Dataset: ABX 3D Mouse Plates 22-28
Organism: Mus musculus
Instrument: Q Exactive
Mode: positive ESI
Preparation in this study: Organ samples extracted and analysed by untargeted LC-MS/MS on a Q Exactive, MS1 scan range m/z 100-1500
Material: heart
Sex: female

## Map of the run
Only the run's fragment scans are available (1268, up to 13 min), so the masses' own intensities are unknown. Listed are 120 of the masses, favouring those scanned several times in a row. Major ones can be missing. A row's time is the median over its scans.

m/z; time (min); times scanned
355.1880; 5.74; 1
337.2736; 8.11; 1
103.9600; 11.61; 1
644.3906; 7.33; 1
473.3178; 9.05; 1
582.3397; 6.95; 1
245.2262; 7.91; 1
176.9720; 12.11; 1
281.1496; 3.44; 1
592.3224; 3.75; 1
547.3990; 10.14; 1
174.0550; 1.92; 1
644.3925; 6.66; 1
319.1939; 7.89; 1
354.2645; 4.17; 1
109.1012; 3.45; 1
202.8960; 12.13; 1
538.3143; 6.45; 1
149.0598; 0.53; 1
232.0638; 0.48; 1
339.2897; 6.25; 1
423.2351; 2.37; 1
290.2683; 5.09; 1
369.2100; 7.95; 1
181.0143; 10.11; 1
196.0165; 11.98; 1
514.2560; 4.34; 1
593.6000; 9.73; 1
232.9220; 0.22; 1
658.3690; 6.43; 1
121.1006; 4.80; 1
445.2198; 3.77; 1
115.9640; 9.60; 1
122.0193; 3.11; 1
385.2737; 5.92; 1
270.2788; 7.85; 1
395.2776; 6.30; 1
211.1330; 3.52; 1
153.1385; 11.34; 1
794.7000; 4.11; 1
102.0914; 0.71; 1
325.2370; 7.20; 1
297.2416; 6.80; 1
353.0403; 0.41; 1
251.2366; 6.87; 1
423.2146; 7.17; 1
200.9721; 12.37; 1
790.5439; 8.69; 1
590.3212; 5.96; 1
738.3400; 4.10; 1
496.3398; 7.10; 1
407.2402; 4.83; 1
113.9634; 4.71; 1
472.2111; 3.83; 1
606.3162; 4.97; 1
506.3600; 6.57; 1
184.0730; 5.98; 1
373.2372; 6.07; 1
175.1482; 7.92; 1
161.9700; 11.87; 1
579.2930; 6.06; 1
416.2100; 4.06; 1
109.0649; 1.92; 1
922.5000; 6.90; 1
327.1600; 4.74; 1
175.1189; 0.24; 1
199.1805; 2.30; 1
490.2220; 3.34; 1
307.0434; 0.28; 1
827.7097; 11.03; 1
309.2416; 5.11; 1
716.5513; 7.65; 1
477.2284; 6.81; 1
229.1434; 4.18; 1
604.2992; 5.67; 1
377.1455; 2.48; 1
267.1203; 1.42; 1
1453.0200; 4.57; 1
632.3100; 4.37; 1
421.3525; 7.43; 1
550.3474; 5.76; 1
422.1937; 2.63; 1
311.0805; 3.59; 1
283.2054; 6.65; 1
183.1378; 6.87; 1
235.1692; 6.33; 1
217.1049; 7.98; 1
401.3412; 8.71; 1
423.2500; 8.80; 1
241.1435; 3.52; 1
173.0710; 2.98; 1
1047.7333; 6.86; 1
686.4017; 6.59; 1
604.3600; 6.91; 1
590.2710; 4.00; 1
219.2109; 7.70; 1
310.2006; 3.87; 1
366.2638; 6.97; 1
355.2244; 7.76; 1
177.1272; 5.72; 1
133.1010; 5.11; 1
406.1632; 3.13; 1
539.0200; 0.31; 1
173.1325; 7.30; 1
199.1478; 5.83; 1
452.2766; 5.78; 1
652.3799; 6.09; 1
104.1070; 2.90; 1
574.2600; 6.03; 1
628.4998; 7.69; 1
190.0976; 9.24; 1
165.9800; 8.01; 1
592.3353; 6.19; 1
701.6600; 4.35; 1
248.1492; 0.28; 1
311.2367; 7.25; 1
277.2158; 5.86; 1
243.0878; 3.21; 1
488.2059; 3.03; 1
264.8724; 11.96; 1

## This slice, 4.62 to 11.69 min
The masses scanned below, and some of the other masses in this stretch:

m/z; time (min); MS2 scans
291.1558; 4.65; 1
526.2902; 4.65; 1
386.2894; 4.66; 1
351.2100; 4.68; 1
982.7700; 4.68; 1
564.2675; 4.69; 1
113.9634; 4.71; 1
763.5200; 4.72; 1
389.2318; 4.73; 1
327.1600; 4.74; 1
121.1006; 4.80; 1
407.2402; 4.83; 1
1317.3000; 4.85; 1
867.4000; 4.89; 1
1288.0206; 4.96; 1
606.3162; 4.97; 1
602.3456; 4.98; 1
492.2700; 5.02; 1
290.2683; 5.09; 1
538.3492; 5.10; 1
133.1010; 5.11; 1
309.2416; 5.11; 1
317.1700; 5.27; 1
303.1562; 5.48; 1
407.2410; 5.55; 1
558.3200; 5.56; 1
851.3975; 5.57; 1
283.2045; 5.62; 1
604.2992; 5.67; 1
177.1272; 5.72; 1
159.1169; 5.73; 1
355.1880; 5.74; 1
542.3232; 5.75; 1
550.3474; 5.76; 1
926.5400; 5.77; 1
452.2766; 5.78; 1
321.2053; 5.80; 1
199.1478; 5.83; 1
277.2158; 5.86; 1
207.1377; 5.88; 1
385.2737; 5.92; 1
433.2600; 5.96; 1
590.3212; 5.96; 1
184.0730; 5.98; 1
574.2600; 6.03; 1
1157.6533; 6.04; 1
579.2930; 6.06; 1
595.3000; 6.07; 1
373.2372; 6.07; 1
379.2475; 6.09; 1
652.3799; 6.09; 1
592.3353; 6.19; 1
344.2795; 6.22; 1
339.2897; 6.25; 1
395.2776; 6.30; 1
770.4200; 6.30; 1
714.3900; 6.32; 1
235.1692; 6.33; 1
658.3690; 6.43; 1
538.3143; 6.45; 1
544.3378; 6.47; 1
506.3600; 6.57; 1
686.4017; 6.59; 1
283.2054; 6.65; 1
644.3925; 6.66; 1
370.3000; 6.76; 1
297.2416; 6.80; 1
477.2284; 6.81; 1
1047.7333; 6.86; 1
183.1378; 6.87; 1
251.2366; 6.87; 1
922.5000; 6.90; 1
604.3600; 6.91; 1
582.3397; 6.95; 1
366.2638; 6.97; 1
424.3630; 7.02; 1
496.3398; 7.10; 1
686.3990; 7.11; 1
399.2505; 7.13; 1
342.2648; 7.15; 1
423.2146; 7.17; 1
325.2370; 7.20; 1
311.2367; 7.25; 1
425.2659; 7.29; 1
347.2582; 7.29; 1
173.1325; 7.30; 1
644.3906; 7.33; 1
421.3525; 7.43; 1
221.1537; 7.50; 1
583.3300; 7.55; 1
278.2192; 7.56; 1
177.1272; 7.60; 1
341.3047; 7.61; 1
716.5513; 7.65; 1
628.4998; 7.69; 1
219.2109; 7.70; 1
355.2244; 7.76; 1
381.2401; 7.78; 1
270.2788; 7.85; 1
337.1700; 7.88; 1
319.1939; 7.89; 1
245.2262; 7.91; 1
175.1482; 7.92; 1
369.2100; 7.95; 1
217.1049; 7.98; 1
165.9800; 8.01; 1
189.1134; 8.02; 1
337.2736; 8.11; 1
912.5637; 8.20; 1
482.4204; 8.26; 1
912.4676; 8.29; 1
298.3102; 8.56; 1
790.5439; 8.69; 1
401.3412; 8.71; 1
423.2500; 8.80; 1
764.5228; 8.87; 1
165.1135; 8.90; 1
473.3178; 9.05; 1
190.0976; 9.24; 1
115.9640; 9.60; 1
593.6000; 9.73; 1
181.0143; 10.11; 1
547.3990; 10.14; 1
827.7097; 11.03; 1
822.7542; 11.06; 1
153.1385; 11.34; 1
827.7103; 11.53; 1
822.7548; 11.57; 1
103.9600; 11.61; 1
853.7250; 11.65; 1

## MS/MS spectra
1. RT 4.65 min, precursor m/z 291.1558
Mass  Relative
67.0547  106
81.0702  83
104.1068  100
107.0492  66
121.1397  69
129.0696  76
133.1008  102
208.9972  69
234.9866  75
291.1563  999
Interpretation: Tentative composition C15H24NaO4+. This scan alone may not settle the call. (p = 0.78).
Peak assignments: 67.0547: C5H7+; 81.0702: C6H9+; 107.0492: C7H7O+; 129.0696: C10H9+; 133.1008: C10H13+; 291.1563: precursor

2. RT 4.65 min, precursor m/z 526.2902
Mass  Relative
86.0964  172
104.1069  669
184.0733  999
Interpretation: Formula candidates: C25H46NNaO7P+ 0.80; C29H40N3O6+ 0.14. If right, neutral C25H46NO7P, [M+Na]+. If C25H46NNaO7P+: assigned product ions: 104.1069 C5H14NO+, 86.0964 C5H12N+.

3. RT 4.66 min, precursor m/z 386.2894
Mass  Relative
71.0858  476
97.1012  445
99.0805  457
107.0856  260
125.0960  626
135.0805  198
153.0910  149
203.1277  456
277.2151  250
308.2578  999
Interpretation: Tentative composition C21H40NO5+. Another ion of the same compound would help confirm this. (p = 0.55).
Peak assignments: 71.0858: C5H11+; 97.1012: C7H13+; 99.0805: C6H11O+; 107.0856: C8H11+; 125.0960: C8H13O+; 135.0805: C9H11O+; 153.0910: C9H13O2+; 203.1277: C10H19O4+; 308.2578: C19H34NO2+ (loss of C2H6O3)

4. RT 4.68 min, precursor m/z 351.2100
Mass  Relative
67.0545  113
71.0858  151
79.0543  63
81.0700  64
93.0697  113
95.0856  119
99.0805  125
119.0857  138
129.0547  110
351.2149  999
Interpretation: Formula candidates: C19H31N2O2S+ 0.19. Fragments with one fitting formula: 129.0547 C6H9O3+, 119.0857 C9H11+, 99.0805 C6H11O+, 95.0856 C7H11+, 93.0697 C7H9+, 81.0700 C6H9+, 79.0543 C6H7+, 71.0858 C5H11+, 67.0545 C5H7+.

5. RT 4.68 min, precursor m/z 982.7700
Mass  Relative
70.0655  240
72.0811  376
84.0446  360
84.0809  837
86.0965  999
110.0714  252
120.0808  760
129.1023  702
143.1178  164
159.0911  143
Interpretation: Fragments with one fitting formula: 159.0911 C10H11N2+, 143.1178 C7H15N2O+, 129.1023 C6H13N2O+, 120.0808 C8H10N+, 110.0714 C5H8N3+, 86.0965 C5H12N+, 84.0809 C5H10N+, 84.0446 C4H6NO+, 72.0811 C4H10N+, 70.0655 C4H8N+. Possible markers: 120.0808 (phenylalanine immonium), 110.0714 (histidine immonium), 86.0965 (leucine or isoleucine immonium).

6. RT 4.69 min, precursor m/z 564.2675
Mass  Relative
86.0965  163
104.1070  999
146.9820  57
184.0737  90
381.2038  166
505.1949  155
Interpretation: Tentatively the lipid PC 16:0;O (C24H48NO9P, [M+K]+). (p = 0.75).
Peak assignments: 86.0965: C5H12N+; 104.1070: C5H14NO+; 505.1949: C21H39KO9P+ (loss of C3H9N)

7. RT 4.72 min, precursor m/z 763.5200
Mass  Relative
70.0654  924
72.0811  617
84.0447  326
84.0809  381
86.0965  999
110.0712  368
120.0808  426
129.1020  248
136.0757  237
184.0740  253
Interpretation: Fragments with one fitting formula: 136.0757 C8H10NO+, 120.0808 C8H10N+, 110.0712 C5H8N3+, 86.0965 C5H12N+, 84.0809 C5H10N+, 84.0447 C4H6NO+, 72.0811 C4H10N+, 70.0654 C4H8N+. Possible markers: 136.0757 (tyrosine immonium), 120.0808 (phenylalanine immonium), 110.0712 (histidine immonium).

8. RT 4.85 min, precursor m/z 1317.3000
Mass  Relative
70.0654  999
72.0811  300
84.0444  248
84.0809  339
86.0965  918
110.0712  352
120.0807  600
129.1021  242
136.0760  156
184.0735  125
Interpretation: Fragments with one fitting formula: 136.0760 C8H10NO+, 129.1021 C6H13N2O+, 120.0807 C8H10N+, 110.0712 C5H8N3+, 86.0965 C5H12N+, 84.0809 C5H10N+, 84.0444 C4H6NO+, 72.0811 C4H10N+, 70.0654 C4H8N+. Possible markers: 136.0760 (tyrosine immonium), 120.0807 (phenylalanine immonium), 110.0712 (histidine immonium).

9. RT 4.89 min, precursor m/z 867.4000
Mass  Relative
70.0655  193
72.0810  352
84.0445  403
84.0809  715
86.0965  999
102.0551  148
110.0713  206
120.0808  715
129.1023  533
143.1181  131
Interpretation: Fragments with one fitting formula: 143.1181 C7H15N2O+, 129.1023 C6H13N2O+, 120.0808 C8H10N+, 110.0713 C5H8N3+, 102.0551 C4H8NO2+, 86.0965 C5H12N+, 84.0809 C5H10N+, 84.0445 C4H6NO+, 72.0810 C4H10N+, 70.0655 C4H8N+. Possible markers: 120.0808 (phenylalanine immonium), 110.0713 (histidine immonium), 84.0809 (lysine or pipecolate immonium).

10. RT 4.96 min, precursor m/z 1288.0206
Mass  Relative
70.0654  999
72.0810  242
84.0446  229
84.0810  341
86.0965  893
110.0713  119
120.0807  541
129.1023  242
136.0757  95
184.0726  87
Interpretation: Fragments with one fitting formula: 136.0757 C8H10NO+, 129.1023 C6H13N2O+, 120.0807 C8H10N+, 110.0713 C5H8N3+, 86.0965 C5H12N+, 84.0810 C5H10N+, 84.0446 C4H6NO+, 72.0810 C4H10N+, 70.0654 C4H8N+. Possible markers: 120.0807 (phenylalanine immonium), 84.0810 (lysine or pipecolate immonium), 84.0446 (glutamate or glutamine fragment).

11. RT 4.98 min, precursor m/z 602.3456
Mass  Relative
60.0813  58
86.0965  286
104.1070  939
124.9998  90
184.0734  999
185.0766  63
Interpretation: Likely the lipid PC 22:4;O (C30H52NO9P, [M+H]+). (p = 0.76).
Peak assignments: 60.0813: C3H10N+; 86.0965: C5H12N+; 104.1070: C5H14NO+; 124.9998: C2H6O4P+; 184.0734: C5H15NO4P+

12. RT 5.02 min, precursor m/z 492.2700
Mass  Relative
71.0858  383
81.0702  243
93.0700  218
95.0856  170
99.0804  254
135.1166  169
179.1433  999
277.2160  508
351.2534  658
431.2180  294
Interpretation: Tentative composition C23H43NO8P+. (p = 0.69).
Peak assignments: 71.0858: C5H11+; 81.0702: C6H9+; 93.0700: C7H9+; 95.0856: C7H11+; 99.0804: C6H11O+; 135.1166: C10H15+; 179.1433: C12H19O+; 277.2160: C18H29O2+; 351.2534: C21H35O4+; 431.2180: C21H36O7P+ (loss of C2H7NO)

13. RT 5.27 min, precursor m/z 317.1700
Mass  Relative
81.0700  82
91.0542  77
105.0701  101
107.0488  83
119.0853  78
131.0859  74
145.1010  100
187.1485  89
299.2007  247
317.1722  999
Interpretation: Fragments with one fitting formula: 145.1010 C11H13+, 131.0859 C10H11+, 119.0853 C9H11+, 105.0701 C8H9+, 91.0542 C7H7+, 81.0700 C6H9+. Possible markers: 91.0542 (benzyl or tropylium).

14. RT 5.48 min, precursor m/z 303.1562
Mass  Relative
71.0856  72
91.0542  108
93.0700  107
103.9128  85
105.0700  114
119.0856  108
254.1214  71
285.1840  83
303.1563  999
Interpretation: Tentative composition C16H24NaO4+. (p = 0.60).
Peak assignments: 71.0856: C5H11+; 91.0542: C7H7+; 93.0700: C7H9+; 105.0700: C8H9+; 119.0856: C9H11+; 303.1563: precursor

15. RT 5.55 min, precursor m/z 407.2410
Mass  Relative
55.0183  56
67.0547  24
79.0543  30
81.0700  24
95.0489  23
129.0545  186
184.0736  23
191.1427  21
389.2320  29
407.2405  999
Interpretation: Formula candidates: C23H35O6+ 0.71; C21H36NaO6+ 0.10. If C23H35O6+: peaks explained: 389.2320 C23H33O5+, 191.1427 C13H19O+, 129.0545 C6H9O3+, 95.0489 C6H7O+, 81.0700 C6H9+, 79.0543 C6H7+, 67.0547 C5H7+, 55.0183 C3H3O+. Mass differences fit H2O to 389.2320.

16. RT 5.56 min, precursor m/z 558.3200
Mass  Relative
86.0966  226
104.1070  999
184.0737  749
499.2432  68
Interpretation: Tentatively the lipid LPC 20:5;O (C28H48NO8P, [M+H]+). (p = 0.67).
Peak assignments: 86.0966: C5H12N+; 104.1070: C5H14NO+; 184.0737: C5H15NO4P+

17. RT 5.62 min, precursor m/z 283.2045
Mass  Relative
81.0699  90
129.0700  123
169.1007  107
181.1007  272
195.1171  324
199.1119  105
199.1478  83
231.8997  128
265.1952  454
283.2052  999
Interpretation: Formula candidates: C20H27O+ 0.88. If C20H27O+: fragments: 265.1952 C20H25+, 199.1478 C15H19+, 199.1119 C14H15O+, 195.1171 C15H15+, 181.1007 C14H13+, 169.1007 C13H13+, 129.0700 C10H9+, 81.0699 C6H9+. Mass differences fit H2O to 265.1952.

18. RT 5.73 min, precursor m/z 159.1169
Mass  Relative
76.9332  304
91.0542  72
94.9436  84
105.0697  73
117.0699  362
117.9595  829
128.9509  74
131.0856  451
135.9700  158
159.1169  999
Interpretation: Composition C12H15+; not identified further.

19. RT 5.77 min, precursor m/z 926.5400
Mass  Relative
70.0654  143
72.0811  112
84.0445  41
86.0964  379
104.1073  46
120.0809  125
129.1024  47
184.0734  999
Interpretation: Fragments with one fitting formula: 120.0809 C8H10N+, 86.0964 C5H12N+, 72.0811 C4H10N+, 70.0654 C4H8N+.

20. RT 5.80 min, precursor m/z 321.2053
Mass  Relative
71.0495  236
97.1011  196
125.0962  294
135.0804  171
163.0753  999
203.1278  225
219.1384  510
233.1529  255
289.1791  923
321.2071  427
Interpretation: Tentatively the lipid FA 18:5;O2 methyl ester (C19H28O4, [M+H]+). (p = 0.68).
Peak assignments: 71.0495: C4H7O+; 97.1011: C7H13+; 125.0962: C8H13O+; 135.0804: C9H11O+; 163.0753: C10H11O2+; 203.1278: C10H19O4+; 219.1384: C14H19O2+; 233.1529: C15H21O2+ (loss of C4H8O2); 289.1791: C18H25O3+ (loss of CH4O); 321.2071: precursor

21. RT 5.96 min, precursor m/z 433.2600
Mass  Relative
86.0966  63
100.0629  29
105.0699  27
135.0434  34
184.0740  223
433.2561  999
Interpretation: Formula candidates: C26H33N4O2+ 0.51. If right, neutral C26H32N4O2, [M+H]+. If C26H33N4O2+: assigned product ions: 135.0434 C8H7O2+, 105.0699 C8H9+, 86.0966 C5H12N+.

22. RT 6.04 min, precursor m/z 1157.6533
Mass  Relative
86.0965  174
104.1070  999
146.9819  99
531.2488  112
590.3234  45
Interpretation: Tentative composition C60H100N2NaO14P2+. (p = 0.82).
Peak assignments: 86.0965: C5H12N+; 104.1070: C5H14NO+; 146.9819: C2H5NaO4P+

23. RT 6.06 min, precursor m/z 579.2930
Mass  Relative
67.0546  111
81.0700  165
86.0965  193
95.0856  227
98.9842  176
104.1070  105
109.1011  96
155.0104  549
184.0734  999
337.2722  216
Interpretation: Fragments with one fitting formula: 109.1011 C8H13+, 104.1070 C5H14NO+, 95.0856 C7H11+, 86.0965 C5H12N+, 81.0700 C6H9+, 67.0546 C5H7+.

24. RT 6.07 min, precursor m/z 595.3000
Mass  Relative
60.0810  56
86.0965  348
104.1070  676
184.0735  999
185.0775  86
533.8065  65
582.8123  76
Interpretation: Fragments with one fitting formula: 104.1070 C5H14NO+, 86.0965 C5H12N+, 60.0810 C3H10N+. Possible markers: 104.1070 (choline).

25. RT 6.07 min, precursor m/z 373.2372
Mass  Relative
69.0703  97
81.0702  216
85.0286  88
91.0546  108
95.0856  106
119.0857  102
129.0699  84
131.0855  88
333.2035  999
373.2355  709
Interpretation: Tentative composition C23H33O4+.

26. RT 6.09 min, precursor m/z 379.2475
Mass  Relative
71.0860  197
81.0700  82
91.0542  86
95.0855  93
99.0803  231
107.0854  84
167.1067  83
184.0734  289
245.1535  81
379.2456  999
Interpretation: Fragments with one fitting formula: 107.0854 C8H11+, 99.0803 C6H11O+, 95.0855 C7H11+, 91.0542 C7H7+, 81.0700 C6H9+, 71.0860 C5H11+. Possible markers: 91.0542 (benzyl or tropylium).

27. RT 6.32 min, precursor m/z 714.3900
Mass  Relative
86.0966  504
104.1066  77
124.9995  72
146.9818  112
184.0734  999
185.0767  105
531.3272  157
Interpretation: Fragments with one fitting formula: 104.1066 C5H14NO+, 86.0966 C5H12N+.

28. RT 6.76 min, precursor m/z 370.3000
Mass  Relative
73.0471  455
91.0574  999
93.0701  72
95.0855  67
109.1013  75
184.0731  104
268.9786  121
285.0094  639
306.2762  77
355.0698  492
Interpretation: Reads as siloxane background ion. (p = 0.95)

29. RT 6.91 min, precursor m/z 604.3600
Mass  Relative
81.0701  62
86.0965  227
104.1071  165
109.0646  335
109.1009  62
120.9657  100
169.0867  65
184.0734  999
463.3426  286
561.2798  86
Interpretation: Tentative composition C30H55NO9P+. (p = 0.76).
Peak assignments: 81.0701: C6H9+; 86.0965: C5H12N+; 104.1071: C5H14NO+; 109.0646: C7H9O+; 109.1009: C8H13+; 169.0867: C9H13O3+; 184.0734: C5H15NO4P+; 463.3426: C28H47O5+

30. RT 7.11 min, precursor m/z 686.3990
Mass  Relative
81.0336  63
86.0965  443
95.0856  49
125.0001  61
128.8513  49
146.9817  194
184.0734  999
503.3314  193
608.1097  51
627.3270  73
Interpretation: Tentative composition C33H62NNaO10P+. (p = 0.90). Class: Glycerophospholipids.
Peak assignments: 81.0336: C5H5O+; 86.0965: C5H12N+; 95.0856: C7H11+; 146.9817: C2H5NaO4P+; 627.3270: C30H53NaO10P+ (loss of C3H9N)

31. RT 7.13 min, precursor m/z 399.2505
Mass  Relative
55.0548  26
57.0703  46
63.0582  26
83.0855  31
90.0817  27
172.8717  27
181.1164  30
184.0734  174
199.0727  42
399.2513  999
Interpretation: Formula candidates: C18H40O7P+ 0.53; C23H36NaO4+ 0.10. If right, neutral C18H39O7P, [M+H]+. If C18H40O7P+: peaks explained: 199.0727 C6H16O5P+, 83.0855 C6H11+, 57.0703 C4H9+, 55.0548 C4H7+.

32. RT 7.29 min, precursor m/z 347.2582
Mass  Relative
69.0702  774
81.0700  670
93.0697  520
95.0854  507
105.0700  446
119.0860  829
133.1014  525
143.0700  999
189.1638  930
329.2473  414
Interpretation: Tentatively the lipid FA 22:5;O (C22H34O3, [M+H]+). (p = 0.62).
Peak assignments: 69.0702: C5H9+; 81.0700: C6H9+; 93.0697: C7H9+; 95.0854: C7H11+; 105.0700: C8H9+; 119.0860: C9H11+; 133.1014: C10H13+; 143.0700: C7H11O3+; 189.1638: C14H21+; 329.2473: C22H33O2+ (loss of H2O)

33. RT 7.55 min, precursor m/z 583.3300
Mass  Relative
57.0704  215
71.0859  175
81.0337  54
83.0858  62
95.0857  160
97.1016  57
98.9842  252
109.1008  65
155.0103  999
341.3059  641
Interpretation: Formula candidates: C25H52NaO13+ 0.25; C31H53O6P2+ 0.19. Fragments with one fitting formula: 109.1008 C8H13+, 97.1016 C7H13+, 95.0857 C7H11+, 83.0858 C6H11+, 81.0337 C5H5O+, 71.0859 C5H11+, 57.0704 C4H9+.

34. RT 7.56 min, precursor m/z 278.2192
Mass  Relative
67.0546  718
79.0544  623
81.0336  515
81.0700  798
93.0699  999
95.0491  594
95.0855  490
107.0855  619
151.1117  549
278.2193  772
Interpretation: Composition C18H29O2+; not identified further. The selected precursor is its M+1 isotope peak. (p = 0.93)

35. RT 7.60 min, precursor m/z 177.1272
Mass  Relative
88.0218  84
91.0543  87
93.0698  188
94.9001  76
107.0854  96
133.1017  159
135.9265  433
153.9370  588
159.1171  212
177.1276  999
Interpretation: Composition C12H17O+; not identified further.

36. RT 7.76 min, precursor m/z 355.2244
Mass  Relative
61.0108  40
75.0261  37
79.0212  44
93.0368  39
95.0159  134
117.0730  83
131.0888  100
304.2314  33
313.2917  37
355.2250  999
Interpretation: Composition C21H32NaO3+; not identified further. Another ion of the same compound would help confirm this.

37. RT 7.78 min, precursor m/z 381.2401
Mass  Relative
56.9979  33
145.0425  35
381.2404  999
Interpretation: Tentative composition C18H38O6P+. Another ion of the same compound would help confirm this.

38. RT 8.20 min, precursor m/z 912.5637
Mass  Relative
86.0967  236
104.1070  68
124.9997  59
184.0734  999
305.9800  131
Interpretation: Fragments with one fitting formula: 104.1070 C5H14NO+, 86.0967 C5H12N+.

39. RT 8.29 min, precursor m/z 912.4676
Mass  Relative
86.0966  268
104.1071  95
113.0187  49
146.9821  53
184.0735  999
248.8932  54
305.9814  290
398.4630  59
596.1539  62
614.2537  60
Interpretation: Fragments with one fitting formula: 104.1071 C5H14NO+, 86.0966 C5H12N+.

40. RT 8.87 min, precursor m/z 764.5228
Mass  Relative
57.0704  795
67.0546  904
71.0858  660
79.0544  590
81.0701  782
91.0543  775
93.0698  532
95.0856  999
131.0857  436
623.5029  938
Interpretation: [M+H]+ of PE 38:6, C43H74NO8P (rule-based lipid annotation). Sum composition; the individual chains are not resolved.
Peak assignments: 57.0704: C4H9+; 67.0546: C5H7+; 71.0858: C5H11+; 79.0544: C6H7+; 81.0701: C6H9+; 91.0543: C7H7+; 93.0698: C7H9+; 95.0856: C7H11+; 131.0857: C10H11+; 623.5029: C41H67O4+

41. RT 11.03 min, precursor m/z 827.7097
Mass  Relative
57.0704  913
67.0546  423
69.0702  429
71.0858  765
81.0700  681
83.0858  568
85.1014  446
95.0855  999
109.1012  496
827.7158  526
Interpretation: Fragments with one fitting formula: 109.1012 C8H13+, 95.0855 C7H11+, 85.1014 C6H13+, 83.0858 C6H11+, 81.0700 C6H9+, 71.0858 C5H11+, 69.0702 C5H9+, 67.0546 C5H7+, 57.0704 C4H9+.

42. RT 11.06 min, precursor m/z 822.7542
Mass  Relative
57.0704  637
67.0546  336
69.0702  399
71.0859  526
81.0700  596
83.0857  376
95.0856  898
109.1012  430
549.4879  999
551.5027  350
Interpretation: Level 3: TG 48:1 | C51H96O6 | [M+NH4]+.
Peak assignments: 57.0704: C4H9+; 67.0546: C5H7+; 69.0702: C5H9+; 71.0859: C5H11+; 81.0700: C6H9+; 83.0857: C6H11+; 95.0856: C7H11+; 109.1012: C8H13+; 549.4879: C35H65O4+; 551.5027: C35H67O4+

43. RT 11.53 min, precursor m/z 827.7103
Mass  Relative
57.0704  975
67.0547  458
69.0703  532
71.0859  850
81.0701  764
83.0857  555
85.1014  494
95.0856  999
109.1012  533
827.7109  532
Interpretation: Ion C51H96NaO6+, likely [M+Na]+ of C51H96O6; structure open. (p = 0.87). Class: Glycerolipids.
Peak assignments: 57.0704: C4H9+; 67.0547: C5H7+; 69.0703: C5H9+; 71.0859: C5H11+; 81.0701: C6H9+; 83.0857: C6H11+; 85.1014: C6H13+; 95.0856: C7H11+; 109.1012: C8H13+; 827.7109: precursor

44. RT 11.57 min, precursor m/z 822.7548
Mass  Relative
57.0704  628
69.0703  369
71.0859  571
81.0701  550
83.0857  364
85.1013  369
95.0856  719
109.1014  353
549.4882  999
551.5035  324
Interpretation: Comes out with scan 43, and the two masses fit one molecule, C51H96O6, as [M+Na]+ there and [M+NH4]+ here. [M+NH4]+ of TG 48:1, C51H96O6 (rule-based lipid annotation).
Peak assignments: 57.0704: C4H9+; 69.0703: C5H9+; 71.0859: C5H11+; 81.0701: C6H9+; 83.0857: C6H11+; 85.1013: C6H13+; 95.0856: C7H11+; 109.1014: C8H13+; 549.4882: C35H65O4+; 551.5035: C35H67O4+

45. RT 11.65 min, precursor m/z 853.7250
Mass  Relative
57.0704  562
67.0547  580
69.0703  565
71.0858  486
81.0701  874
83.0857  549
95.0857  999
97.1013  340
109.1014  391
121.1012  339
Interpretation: Ion C53H98NaO6+, likely [M+Na]+ of C53H98O6; structure open. (p = 0.73). Class: Glycerolipids.
Peak assignments: 57.0704: C4H9+; 67.0547: C5H7+; 69.0703: C5H9+; 71.0858: C5H11+; 81.0701: C6H9+; 83.0857: C6H11+; 95.0857: C7H11+; 97.1013: C7H13+; 109.1014: C8H13+; 121.1012: C9H13+

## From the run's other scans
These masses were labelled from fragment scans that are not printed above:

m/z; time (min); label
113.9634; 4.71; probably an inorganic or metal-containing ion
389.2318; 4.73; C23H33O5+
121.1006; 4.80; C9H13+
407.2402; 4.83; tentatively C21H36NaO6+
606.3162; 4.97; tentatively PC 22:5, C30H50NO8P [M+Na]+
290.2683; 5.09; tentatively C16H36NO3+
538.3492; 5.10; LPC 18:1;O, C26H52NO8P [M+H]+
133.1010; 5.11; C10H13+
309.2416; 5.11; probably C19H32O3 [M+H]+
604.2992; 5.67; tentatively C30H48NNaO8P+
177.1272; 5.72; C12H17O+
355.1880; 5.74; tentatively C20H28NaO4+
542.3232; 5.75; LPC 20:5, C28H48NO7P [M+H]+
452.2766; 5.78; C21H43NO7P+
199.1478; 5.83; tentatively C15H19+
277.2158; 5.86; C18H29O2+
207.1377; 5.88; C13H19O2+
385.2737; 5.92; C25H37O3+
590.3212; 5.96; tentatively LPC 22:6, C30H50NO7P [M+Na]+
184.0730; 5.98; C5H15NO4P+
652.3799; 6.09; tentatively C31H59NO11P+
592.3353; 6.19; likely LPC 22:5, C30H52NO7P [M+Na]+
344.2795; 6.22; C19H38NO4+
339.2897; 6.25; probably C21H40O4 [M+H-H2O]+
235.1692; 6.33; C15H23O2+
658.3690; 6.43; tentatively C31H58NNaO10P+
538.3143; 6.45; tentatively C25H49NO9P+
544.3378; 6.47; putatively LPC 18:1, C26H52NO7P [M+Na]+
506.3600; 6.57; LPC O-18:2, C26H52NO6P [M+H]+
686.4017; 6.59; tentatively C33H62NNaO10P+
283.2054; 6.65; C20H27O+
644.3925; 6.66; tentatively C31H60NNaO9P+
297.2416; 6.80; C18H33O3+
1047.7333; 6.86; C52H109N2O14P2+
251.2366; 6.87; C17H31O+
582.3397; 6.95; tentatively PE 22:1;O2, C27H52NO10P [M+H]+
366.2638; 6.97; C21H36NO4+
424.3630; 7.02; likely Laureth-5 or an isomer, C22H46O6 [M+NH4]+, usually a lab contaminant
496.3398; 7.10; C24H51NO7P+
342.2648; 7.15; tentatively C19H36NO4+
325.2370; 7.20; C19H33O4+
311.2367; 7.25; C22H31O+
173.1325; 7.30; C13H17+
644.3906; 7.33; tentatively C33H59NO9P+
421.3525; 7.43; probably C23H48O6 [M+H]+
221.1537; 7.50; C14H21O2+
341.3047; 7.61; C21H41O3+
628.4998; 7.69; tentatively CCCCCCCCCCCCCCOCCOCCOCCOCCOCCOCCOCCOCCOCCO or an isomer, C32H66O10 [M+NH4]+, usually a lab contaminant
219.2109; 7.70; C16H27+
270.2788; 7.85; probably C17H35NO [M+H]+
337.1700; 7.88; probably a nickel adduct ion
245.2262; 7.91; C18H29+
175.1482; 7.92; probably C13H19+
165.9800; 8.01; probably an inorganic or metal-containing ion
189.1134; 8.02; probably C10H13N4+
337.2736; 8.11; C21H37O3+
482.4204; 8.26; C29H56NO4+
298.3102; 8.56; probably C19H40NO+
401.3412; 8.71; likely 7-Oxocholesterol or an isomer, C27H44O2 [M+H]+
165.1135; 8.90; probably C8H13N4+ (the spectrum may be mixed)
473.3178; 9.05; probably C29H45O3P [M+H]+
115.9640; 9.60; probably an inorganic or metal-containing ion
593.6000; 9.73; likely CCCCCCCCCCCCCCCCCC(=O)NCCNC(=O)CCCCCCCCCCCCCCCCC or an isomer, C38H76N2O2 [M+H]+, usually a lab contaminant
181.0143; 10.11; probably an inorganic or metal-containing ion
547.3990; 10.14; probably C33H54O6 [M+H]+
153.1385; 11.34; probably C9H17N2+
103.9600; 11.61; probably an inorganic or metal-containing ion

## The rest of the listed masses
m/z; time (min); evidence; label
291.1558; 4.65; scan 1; tentatively C15H24NaO4+
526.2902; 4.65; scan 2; unassigned
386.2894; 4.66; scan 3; tentatively C21H40NO5+
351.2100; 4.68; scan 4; unassigned
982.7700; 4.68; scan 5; unassigned
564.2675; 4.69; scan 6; tentatively PC 16:0;O, C24H48NO9P [M+K]+
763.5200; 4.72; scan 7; unassigned
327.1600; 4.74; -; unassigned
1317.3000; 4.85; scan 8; unassigned
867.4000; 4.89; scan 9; unassigned
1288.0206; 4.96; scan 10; unassigned
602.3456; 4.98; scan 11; likely PC 22:4;O, C30H52NO9P [M+H]+
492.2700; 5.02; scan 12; tentatively C23H43NO8P+
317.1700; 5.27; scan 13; unassigned
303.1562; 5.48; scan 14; tentatively C16H24NaO4+
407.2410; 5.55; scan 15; unassigned
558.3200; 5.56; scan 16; tentatively LPC 20:5;O, C28H48NO8P [M+H]+
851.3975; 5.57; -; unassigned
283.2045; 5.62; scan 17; unassigned
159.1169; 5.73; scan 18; probably C12H15+
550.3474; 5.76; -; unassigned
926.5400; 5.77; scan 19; unassigned
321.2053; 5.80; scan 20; tentatively FA 18:5;O2 methyl ester, C19H28O4 [M+H]+
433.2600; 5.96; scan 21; unassigned
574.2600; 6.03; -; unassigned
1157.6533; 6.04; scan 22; tentatively C60H100N2NaO14P2+
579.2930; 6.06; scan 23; unassigned
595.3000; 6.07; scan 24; unassigned
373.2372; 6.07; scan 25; tentatively C23H33O4+
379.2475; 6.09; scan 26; unassigned
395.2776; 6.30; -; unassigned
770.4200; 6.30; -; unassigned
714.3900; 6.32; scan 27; unassigned
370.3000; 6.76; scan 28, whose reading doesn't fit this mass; unassigned
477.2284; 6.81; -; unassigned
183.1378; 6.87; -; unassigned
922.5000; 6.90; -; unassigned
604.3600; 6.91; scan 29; tentatively C30H55NO9P+
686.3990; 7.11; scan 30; tentatively C33H62NNaO10P+
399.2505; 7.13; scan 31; unassigned
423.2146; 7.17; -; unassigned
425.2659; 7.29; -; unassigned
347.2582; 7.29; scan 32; tentatively FA 22:5;O, C22H34O3 [M+H]+
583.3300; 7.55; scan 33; unassigned
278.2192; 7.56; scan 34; perhaps an isotope peak of C18H29O2+
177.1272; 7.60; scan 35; probably C12H17O+
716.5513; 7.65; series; likely a PEG-type polymer or detergent, one of a series with steps of C2H4O
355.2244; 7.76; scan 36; probably C21H32NaO3+
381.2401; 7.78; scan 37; tentatively C18H38O6P+
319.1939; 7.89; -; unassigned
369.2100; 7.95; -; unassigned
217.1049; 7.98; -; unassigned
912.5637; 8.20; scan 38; unassigned
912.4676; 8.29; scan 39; unassigned
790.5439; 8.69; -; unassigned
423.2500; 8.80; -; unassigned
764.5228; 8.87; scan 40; PE 38:6, C43H74NO8P [M+H]+
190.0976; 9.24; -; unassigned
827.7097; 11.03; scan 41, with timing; probably [M+Na]+ of the molecule that gives 822.7542 (TG 48:1)
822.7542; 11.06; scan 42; TG 48:1, C51H96O6 [M+NH4]+
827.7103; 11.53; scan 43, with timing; probably [M+Na]+ of the molecule that gives 822.7548 (TG 48:1)
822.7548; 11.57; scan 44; TG 48:1, C51H96O6 [M+NH4]+
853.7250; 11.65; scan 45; probably C53H98O6 [M+Na]+

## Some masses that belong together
- At 11.06 min, 2 masses probably come from one molecule, TG 48:1 (C51H96O6): 822.7542 [M+NH4]+ and 827.7097 [M+Na]+.
- At 11.57 min, 2 masses probably come from one molecule, TG 48:1 (C51H96O6): 822.7548 [M+NH4]+ and 827.7103 [M+Na]+.